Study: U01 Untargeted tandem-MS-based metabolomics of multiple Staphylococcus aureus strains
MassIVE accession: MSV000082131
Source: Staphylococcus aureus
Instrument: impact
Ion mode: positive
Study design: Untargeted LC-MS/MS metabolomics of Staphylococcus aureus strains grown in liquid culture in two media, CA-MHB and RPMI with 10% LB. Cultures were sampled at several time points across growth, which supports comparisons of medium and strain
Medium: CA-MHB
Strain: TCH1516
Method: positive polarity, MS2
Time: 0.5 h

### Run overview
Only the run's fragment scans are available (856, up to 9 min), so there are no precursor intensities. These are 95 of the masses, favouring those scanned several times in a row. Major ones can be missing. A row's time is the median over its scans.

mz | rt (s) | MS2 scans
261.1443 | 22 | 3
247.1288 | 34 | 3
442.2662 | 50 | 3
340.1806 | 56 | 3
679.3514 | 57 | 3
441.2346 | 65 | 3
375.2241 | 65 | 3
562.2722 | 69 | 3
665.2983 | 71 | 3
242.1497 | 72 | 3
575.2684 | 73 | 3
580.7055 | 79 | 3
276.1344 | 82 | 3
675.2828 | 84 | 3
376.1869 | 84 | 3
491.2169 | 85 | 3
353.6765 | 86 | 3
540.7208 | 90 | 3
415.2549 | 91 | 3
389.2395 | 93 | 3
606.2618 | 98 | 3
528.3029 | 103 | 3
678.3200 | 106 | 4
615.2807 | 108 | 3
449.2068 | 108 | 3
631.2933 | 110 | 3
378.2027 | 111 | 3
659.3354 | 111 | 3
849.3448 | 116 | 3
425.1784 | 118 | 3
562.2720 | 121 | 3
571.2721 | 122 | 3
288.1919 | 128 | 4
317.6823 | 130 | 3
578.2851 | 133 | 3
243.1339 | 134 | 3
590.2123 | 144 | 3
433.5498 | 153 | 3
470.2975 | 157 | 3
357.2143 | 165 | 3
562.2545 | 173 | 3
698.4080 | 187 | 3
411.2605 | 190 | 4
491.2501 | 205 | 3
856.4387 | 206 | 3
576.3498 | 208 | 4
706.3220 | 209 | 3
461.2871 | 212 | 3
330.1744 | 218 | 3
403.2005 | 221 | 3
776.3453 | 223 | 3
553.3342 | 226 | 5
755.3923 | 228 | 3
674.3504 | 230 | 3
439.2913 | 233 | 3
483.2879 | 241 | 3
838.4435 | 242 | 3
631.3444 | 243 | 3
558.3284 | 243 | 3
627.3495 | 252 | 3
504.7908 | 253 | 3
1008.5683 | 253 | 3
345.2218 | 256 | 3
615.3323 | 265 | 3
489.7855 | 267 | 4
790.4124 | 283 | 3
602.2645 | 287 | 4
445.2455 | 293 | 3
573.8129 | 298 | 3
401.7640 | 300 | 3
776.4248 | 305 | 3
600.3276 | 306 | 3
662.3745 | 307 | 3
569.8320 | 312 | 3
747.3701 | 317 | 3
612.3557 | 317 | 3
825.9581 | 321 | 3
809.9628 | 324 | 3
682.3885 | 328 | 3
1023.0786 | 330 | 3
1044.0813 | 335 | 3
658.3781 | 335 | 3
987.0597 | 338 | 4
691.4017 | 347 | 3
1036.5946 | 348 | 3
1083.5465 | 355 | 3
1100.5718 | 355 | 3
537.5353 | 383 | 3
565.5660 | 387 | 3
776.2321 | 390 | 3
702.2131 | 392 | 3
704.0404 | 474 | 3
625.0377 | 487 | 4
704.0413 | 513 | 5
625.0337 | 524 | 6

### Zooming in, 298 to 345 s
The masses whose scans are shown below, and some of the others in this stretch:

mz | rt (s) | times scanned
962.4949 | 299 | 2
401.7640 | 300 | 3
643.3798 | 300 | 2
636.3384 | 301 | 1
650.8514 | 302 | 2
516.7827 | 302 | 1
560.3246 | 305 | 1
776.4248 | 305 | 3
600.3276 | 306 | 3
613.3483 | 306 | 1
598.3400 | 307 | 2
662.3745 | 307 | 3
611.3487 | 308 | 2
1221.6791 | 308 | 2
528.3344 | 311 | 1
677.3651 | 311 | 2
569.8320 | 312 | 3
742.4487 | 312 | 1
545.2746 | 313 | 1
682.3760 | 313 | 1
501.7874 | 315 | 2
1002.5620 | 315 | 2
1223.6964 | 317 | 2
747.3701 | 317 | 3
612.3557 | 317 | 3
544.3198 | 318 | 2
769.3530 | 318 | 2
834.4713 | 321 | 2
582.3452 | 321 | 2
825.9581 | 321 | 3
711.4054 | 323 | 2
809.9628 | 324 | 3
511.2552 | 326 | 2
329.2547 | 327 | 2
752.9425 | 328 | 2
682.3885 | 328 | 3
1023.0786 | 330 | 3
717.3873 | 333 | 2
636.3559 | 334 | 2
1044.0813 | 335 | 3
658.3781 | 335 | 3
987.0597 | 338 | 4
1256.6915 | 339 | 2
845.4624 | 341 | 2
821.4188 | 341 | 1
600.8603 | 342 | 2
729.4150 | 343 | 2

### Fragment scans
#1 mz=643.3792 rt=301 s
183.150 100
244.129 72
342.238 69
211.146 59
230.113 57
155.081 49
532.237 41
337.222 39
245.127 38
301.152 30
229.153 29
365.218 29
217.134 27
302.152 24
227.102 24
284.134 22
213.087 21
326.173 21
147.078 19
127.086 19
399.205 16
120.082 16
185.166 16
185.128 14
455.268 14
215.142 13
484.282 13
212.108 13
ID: Likely formula C33H50N6O7 ([M+H]+, ion C33H51N6O7+). This scan alone may not settle the call.
Annotated peaks:
  m/z 120.082 C8H10N+
  m/z 127.086 C6H11N2O+
  m/z 155.081 C7H11N2O2+
  m/z 183.150 C10H19N2O+
  m/z 185.128 C9H17N2O2+
  m/z 185.166 C10H21N2O+
  m/z 211.146 C16H19+
  m/z 215.142 C15H19O+
  m/z 217.134 C13H17N2O+
  m/z 229.153 C11H21N2O3+
  m/z 230.113 C9H16N3O4+
  m/z 244.129 C10H18N3O4+
  m/z 245.127 C14H17N2O2+
  m/z 284.134 C11H18N5O4+
  m/z 302.152 C21H20NO+
  m/z 326.173 C20H24NO3+
  m/z 342.238 C17H32N3O4+
  m/z 365.218 C18H29N4O4+
  m/z 399.205 C21H27N4O4+
  m/z 455.268 C30H35N2O2+
Chance of each structure for C33H50N6O7 [M+H]+:
  CCC(C)C(NC(=O)C1CCCN1C(=O)C(Cc1ccccc1)NC(=O)C1CCCN1C(=O)CN)C(=O)NC(CC(C)C)C(=O)O (0.08)
  CCC(C)C(NC(=O)C(NC(=O)C1CCCN1C(=O)C(Cc1ccccc1)NC(=O)C1CCCN1C(=O)CN)C(C)CC)C(=O)O (0.07)
  none of these (0.85)

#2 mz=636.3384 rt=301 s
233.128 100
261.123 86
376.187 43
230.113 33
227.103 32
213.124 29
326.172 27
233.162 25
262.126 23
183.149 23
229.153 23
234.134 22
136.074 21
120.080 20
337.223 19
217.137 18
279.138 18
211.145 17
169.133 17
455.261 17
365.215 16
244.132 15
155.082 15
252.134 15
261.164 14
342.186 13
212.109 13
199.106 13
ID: Best ion formula, uncertain: C34H46N5O7+.
Annotated peaks:
  m/z 120.080 C8H10N+
  m/z 136.074 C8H10NO+
  m/z 155.082 C7H11N2O2+
  m/z 169.133 C9H17N2O+
  m/z 183.149 C10H19N2O+
  m/z 199.106 C9H15N2O3+
  m/z 213.124 C10H17N2O3+
  m/z 227.103 C10H15N2O4+
  m/z 229.153 C11H21N2O3+
  m/z 230.113 C9H16N3O4+
  m/z 233.128 C13H17N2O2+
  m/z 244.132 C15H18NO2+
  m/z 252.134 C12H18N3O3+
  m/z 261.123 C14H17N2O3+
  m/z 261.164 C20H21+
  m/z 279.138 C19H19O2+
  m/z 342.186 C24H24NO+
  m/z 365.215 C18H29N4O4+

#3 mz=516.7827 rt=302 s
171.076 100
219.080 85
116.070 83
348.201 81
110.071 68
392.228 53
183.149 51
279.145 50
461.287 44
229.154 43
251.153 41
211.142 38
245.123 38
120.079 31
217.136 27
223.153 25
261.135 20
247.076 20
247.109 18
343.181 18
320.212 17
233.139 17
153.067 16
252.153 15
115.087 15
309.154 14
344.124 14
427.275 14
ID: By mass alone: 116.070 C5H10NO2+, 115.087 C5H11N2O+.

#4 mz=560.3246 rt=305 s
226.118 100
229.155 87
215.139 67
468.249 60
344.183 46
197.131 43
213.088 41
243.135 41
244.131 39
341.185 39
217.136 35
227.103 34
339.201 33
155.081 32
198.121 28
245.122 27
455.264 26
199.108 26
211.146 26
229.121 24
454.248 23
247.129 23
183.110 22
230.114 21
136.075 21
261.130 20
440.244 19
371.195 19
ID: Best ion formula, uncertain: C25H46N5O9+. The call may need more than this one scan.
Annotated peaks:
  m/z 136.075 C8H10NO+
  m/z 155.081 C7H11N2O2+
  m/z 183.110 C4H15N4O4+
  m/z 197.131 C15H17+
  m/z 199.108 C9H15N2O3+
  m/z 211.146 C16H19+
  m/z 213.088 C9H13N2O4+
  m/z 215.139 C10H19N2O3+
  m/z 226.118 C10H16N3O3+
  m/z 227.103 C10H15N2O4+
  m/z 229.121 C15H17O2+
  m/z 229.155 C11H21N2O3+
  m/z 243.135 C11H19N2O4+
  m/z 245.122 C9H17N4O4+
  m/z 247.129 C10H19N2O5+
  m/z 344.183 C15H26N3O6+
  m/z 454.248 C17H36N5O9+

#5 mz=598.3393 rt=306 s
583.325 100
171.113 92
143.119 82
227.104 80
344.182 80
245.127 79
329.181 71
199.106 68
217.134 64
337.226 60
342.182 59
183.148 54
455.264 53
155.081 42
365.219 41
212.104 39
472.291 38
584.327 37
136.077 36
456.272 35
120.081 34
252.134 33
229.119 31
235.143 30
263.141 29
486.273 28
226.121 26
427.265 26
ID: By mass alone: 143.119 C7H15N2O+, 120.081 C8H10N+.

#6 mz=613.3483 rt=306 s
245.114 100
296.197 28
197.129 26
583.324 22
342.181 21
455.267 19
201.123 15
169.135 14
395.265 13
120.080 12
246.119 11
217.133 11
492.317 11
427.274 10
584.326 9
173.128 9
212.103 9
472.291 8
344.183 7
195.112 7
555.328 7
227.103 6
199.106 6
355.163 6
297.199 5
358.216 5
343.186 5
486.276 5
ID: Best ion formula, uncertain: C29H49N4O10+.
Annotated peaks:
  m/z 120.080 C8H10N+
  m/z 173.128 C8H17N2O2+
  m/z 195.112 C10H15N2O2+
  m/z 197.129 C10H17N2O2+
  m/z 199.106 C9H15N2O3+
  m/z 201.123 C9H17N2O3+
  m/z 217.133 C13H17N2O+
  m/z 227.103 C10H15N2O4+
  m/z 245.114 C10H17N2O5+
  m/z 296.197 C15H26N3O3+
  m/z 355.163 C15H23N4O6+
  m/z 358.216 C13H32N3O8+
  m/z 427.274 C17H39N4O8+
  m/z 455.267 C18H39N4O9+
  m/z 472.291 C24H42NO8+
  m/z 486.276 C23H40N3O8+
  m/z 492.317 C24H46NO9+
  m/z 555.328 C28H47N2O9+ (CH2N2O lost)

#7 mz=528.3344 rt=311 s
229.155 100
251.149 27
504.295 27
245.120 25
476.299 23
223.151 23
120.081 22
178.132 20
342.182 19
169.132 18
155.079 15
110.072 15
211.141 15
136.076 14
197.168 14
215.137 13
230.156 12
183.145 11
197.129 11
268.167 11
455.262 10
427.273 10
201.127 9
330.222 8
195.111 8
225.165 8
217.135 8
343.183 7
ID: By mass alone: 136.076 C8H10NO+, 120.081 C8H10N+.

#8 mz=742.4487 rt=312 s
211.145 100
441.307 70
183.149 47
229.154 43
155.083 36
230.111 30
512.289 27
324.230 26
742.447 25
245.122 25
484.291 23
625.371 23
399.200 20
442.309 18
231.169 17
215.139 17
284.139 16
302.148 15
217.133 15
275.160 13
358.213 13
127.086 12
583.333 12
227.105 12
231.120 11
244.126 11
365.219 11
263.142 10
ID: [M+H]+ of C38H59N7O8; a weak lead is CCC(C)C(NC(=O)C(NC(=O)C1CCCN1C(=O)C(Cc1ccccc1)NC(=O)C1CCCN1C(=O)CN)C(C)CC)C(=O)NC(C(=O)O)C(C)C or something close to it.
Annotated peaks:
  m/z 127.086 C6H11N2O+
  m/z 183.149 C10H19N2O+
  m/z 211.145 C11H19N2O2+
  m/z 215.139 C10H19N2O3+
  m/z 217.133 C13H17N2O+
  m/z 229.154 C11H21N2O3+
  m/z 231.120 C7H15N6O3+
  m/z 231.169 C11H23N2O3+
  m/z 244.126 C5H18N5O6+
  m/z 245.122 C9H17N4O4+
  m/z 263.142 C19H19O+
  m/z 284.139 C16H18N3O2+
  m/z 302.148 C16H20N3O3+
  m/z 324.230 C22H30NO+
  m/z 512.289 C27H38N5O5+
  m/z 583.333 C33H47N2O7+
  m/z 742.447 C38H60N7O8+ (precursor)
Chance of each structure for C38H59N7O8 [M+H]+:
  CCC(C)C(NC(=O)C(NC(=O)C1CCCN1C(=O)C(Cc1ccccc1)NC(=O)C1CCCN1C(=O)CN)C(C)CC)C(=O)NC(C(=O)O)C(C)C (0.23)
  CCC(C)C(NC(=O)C1CCCN1C(=O)C(Cc1ccccc1)NC(=O)C1CCCN1C(=O)CN)C(=O)NC(CC(C)C)C(=O)NC(C(=O)O)C(C)C (0.16)
  none of these (0.61)

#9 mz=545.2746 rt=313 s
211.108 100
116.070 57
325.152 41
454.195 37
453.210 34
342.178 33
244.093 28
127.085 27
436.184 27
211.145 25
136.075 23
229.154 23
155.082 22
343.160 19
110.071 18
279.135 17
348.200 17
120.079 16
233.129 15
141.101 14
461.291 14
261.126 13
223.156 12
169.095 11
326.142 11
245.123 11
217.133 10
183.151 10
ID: By mass alone: 116.070 C5H10NO2+.

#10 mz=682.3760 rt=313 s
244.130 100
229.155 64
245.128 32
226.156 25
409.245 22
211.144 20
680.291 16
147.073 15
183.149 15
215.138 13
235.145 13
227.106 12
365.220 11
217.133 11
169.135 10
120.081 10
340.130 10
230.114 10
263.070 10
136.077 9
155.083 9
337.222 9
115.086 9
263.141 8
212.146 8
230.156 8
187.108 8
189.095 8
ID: Best ion formula, uncertain: C31H52N7O10+.
Annotated peaks:
  m/z 115.086 C5H11N2O+
  m/z 120.081 C8H10N+
  m/z 136.077 C8H10NO+
  m/z 183.149 C10H19N2O+
  m/z 187.108 C8H15N2O3+
  m/z 211.144 C11H19N2O2+
  m/z 215.138 C10H19N2O3+
  m/z 217.133 C13H17N2O+
  m/z 227.106 C15H15O2+
  m/z 229.155 C11H21N2O3+
  m/z 245.128 C14H17N2O2+
  m/z 365.220 C23H29N2O2+

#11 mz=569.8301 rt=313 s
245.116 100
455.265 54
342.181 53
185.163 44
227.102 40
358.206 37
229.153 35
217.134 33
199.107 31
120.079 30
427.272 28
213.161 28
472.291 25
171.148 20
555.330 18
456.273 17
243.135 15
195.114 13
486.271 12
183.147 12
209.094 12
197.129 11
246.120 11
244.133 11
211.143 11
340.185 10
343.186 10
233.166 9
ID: No annotation.

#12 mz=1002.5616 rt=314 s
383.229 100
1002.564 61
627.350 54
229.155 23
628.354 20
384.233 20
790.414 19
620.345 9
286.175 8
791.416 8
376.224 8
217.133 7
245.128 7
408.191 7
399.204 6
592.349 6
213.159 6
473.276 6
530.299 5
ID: Likely formula C52H75N9O11 ([M+H]+, ion C52H76N9O11+).
Annotated peaks:
  m/z 213.159 C11H21N2O2+
  m/z 217.133 C13H17N2O+
  m/z 229.155 C11H21N2O3+
  m/z 245.128 C14H17N2O2+
  m/z 1002.564 C52H76N9O11+ (precursor)

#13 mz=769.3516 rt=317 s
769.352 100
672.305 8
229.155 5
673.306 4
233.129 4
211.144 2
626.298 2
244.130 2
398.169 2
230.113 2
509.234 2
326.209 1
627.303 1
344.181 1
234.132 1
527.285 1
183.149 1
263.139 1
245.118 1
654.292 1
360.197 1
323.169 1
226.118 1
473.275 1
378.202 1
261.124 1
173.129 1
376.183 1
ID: Likely formula C39H50N6O9 ([M+Na]+, ion C39H50N6NaO9+). Another ion of the same compound would help confirm this.
Annotated peaks:
  m/z 183.149 C10H19N2O+
  m/z 672.305 C36H42N5O8+ (C3H8NNaO lost)
  m/z 769.352 C39H50N6NaO9+ (precursor)

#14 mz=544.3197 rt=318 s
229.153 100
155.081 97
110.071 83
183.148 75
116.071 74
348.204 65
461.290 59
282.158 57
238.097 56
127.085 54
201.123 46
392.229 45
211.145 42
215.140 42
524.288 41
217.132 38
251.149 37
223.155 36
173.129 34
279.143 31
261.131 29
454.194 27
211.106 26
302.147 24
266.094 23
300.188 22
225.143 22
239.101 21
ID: By mass alone: 116.071 C5H10NO2+.

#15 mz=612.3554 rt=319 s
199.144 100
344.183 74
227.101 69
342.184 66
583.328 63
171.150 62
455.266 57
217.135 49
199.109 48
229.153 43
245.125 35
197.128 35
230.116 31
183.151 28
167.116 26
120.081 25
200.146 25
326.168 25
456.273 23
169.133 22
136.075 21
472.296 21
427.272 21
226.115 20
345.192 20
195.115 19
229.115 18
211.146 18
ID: By mass alone: 171.150 C9H19N2O+, 120.081 C8H10N+.

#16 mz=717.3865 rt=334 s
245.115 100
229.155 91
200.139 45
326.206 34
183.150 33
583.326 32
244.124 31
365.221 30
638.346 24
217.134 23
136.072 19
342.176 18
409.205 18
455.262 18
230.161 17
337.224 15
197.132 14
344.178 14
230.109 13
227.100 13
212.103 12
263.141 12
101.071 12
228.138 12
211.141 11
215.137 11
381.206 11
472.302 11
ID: By mass alone: 101.071 C4H9N2O+.

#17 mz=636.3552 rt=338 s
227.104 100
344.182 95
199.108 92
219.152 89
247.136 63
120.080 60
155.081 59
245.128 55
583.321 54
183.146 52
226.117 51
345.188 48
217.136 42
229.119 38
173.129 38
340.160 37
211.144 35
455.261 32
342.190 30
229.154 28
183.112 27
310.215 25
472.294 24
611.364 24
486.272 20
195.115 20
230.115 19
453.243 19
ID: By mass alone: 120.080 C8H10N+.

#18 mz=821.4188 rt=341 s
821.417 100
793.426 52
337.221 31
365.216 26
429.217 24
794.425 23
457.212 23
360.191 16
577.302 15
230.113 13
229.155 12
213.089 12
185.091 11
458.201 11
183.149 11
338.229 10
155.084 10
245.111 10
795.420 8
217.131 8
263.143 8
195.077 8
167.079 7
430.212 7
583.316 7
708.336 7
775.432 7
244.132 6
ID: Likely formula C41H56N8O10 ([M+H]+, ion C41H57N8O10+).
Annotated peaks:
  m/z 183.149 C10H19N2O+
  m/z 185.091 C8H13N2O3+
  m/z 195.077 C9H11N2O3+
  m/z 229.155 C11H21N2O3+
  m/z 263.143 C19H19O+
  m/z 793.426 C40H57N8O9+ (CO lost)
  m/z 821.417 C41H57N8O10+ (precursor)

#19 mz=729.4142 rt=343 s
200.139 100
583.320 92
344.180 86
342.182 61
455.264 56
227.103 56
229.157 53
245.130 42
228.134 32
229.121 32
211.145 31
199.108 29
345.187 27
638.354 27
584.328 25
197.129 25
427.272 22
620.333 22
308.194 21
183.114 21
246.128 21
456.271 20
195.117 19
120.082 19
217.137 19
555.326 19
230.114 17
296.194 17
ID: Losses from the precursor: C3H9NO2 to 638.354.

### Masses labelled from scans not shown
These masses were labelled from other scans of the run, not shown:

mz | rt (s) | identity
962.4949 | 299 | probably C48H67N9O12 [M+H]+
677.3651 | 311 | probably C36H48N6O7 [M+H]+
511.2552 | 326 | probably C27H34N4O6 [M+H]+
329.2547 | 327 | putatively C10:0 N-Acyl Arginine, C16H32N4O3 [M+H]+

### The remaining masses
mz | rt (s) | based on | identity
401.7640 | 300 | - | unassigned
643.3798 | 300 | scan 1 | probably C33H50N6O7 [M+H]+
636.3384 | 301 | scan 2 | tentatively C34H46N5O7+
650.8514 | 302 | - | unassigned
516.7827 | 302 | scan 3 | unassigned
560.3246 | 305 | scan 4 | tentatively C25H46N5O9+
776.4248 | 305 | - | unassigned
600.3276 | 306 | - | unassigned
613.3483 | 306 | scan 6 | tentatively C29H49N4O10+
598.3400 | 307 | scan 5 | unassigned
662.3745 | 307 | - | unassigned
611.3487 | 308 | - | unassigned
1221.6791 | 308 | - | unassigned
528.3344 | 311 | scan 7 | unassigned
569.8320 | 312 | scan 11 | unassigned
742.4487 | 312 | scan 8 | tentatively CCC(C)C(NC(=O)C(NC(=O)C1CCCN1C(=O)C(Cc1ccccc1)NC(=O)C1CCCN1C(=O)CN)C(C)CC)C(=O)NC(C(=O)O)C(C)C or an isomer, C38H59N7O8 [M+H]+
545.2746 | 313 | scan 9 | unassigned
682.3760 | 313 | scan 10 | tentatively C31H52N7O10+
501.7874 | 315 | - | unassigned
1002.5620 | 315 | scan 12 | probably C52H75N9O11 [M+H]+
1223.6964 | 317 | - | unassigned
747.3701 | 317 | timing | probably [M+H]+ of the molecule that gives 769.3530 (C39H50N6O9)
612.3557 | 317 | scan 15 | unassigned
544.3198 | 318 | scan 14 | unassigned
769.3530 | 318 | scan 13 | probably C39H50N6O9 [M+Na]+
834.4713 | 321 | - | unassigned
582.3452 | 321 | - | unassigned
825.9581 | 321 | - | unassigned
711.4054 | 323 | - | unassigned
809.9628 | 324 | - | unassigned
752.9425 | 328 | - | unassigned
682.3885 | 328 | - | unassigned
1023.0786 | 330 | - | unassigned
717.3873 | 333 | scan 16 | unassigned
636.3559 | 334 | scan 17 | unassigned
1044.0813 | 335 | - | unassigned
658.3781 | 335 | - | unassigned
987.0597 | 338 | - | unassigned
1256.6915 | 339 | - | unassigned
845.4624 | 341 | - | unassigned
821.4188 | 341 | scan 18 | probably C41H56N8O10 [M+H]+
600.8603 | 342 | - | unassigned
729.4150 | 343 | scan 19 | unassigned

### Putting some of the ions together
- At 318 s, 2 masses probably come from one molecule, C39H50N6O9: 769.3530 [M+Na]+ and 747.3701 [M+H]+.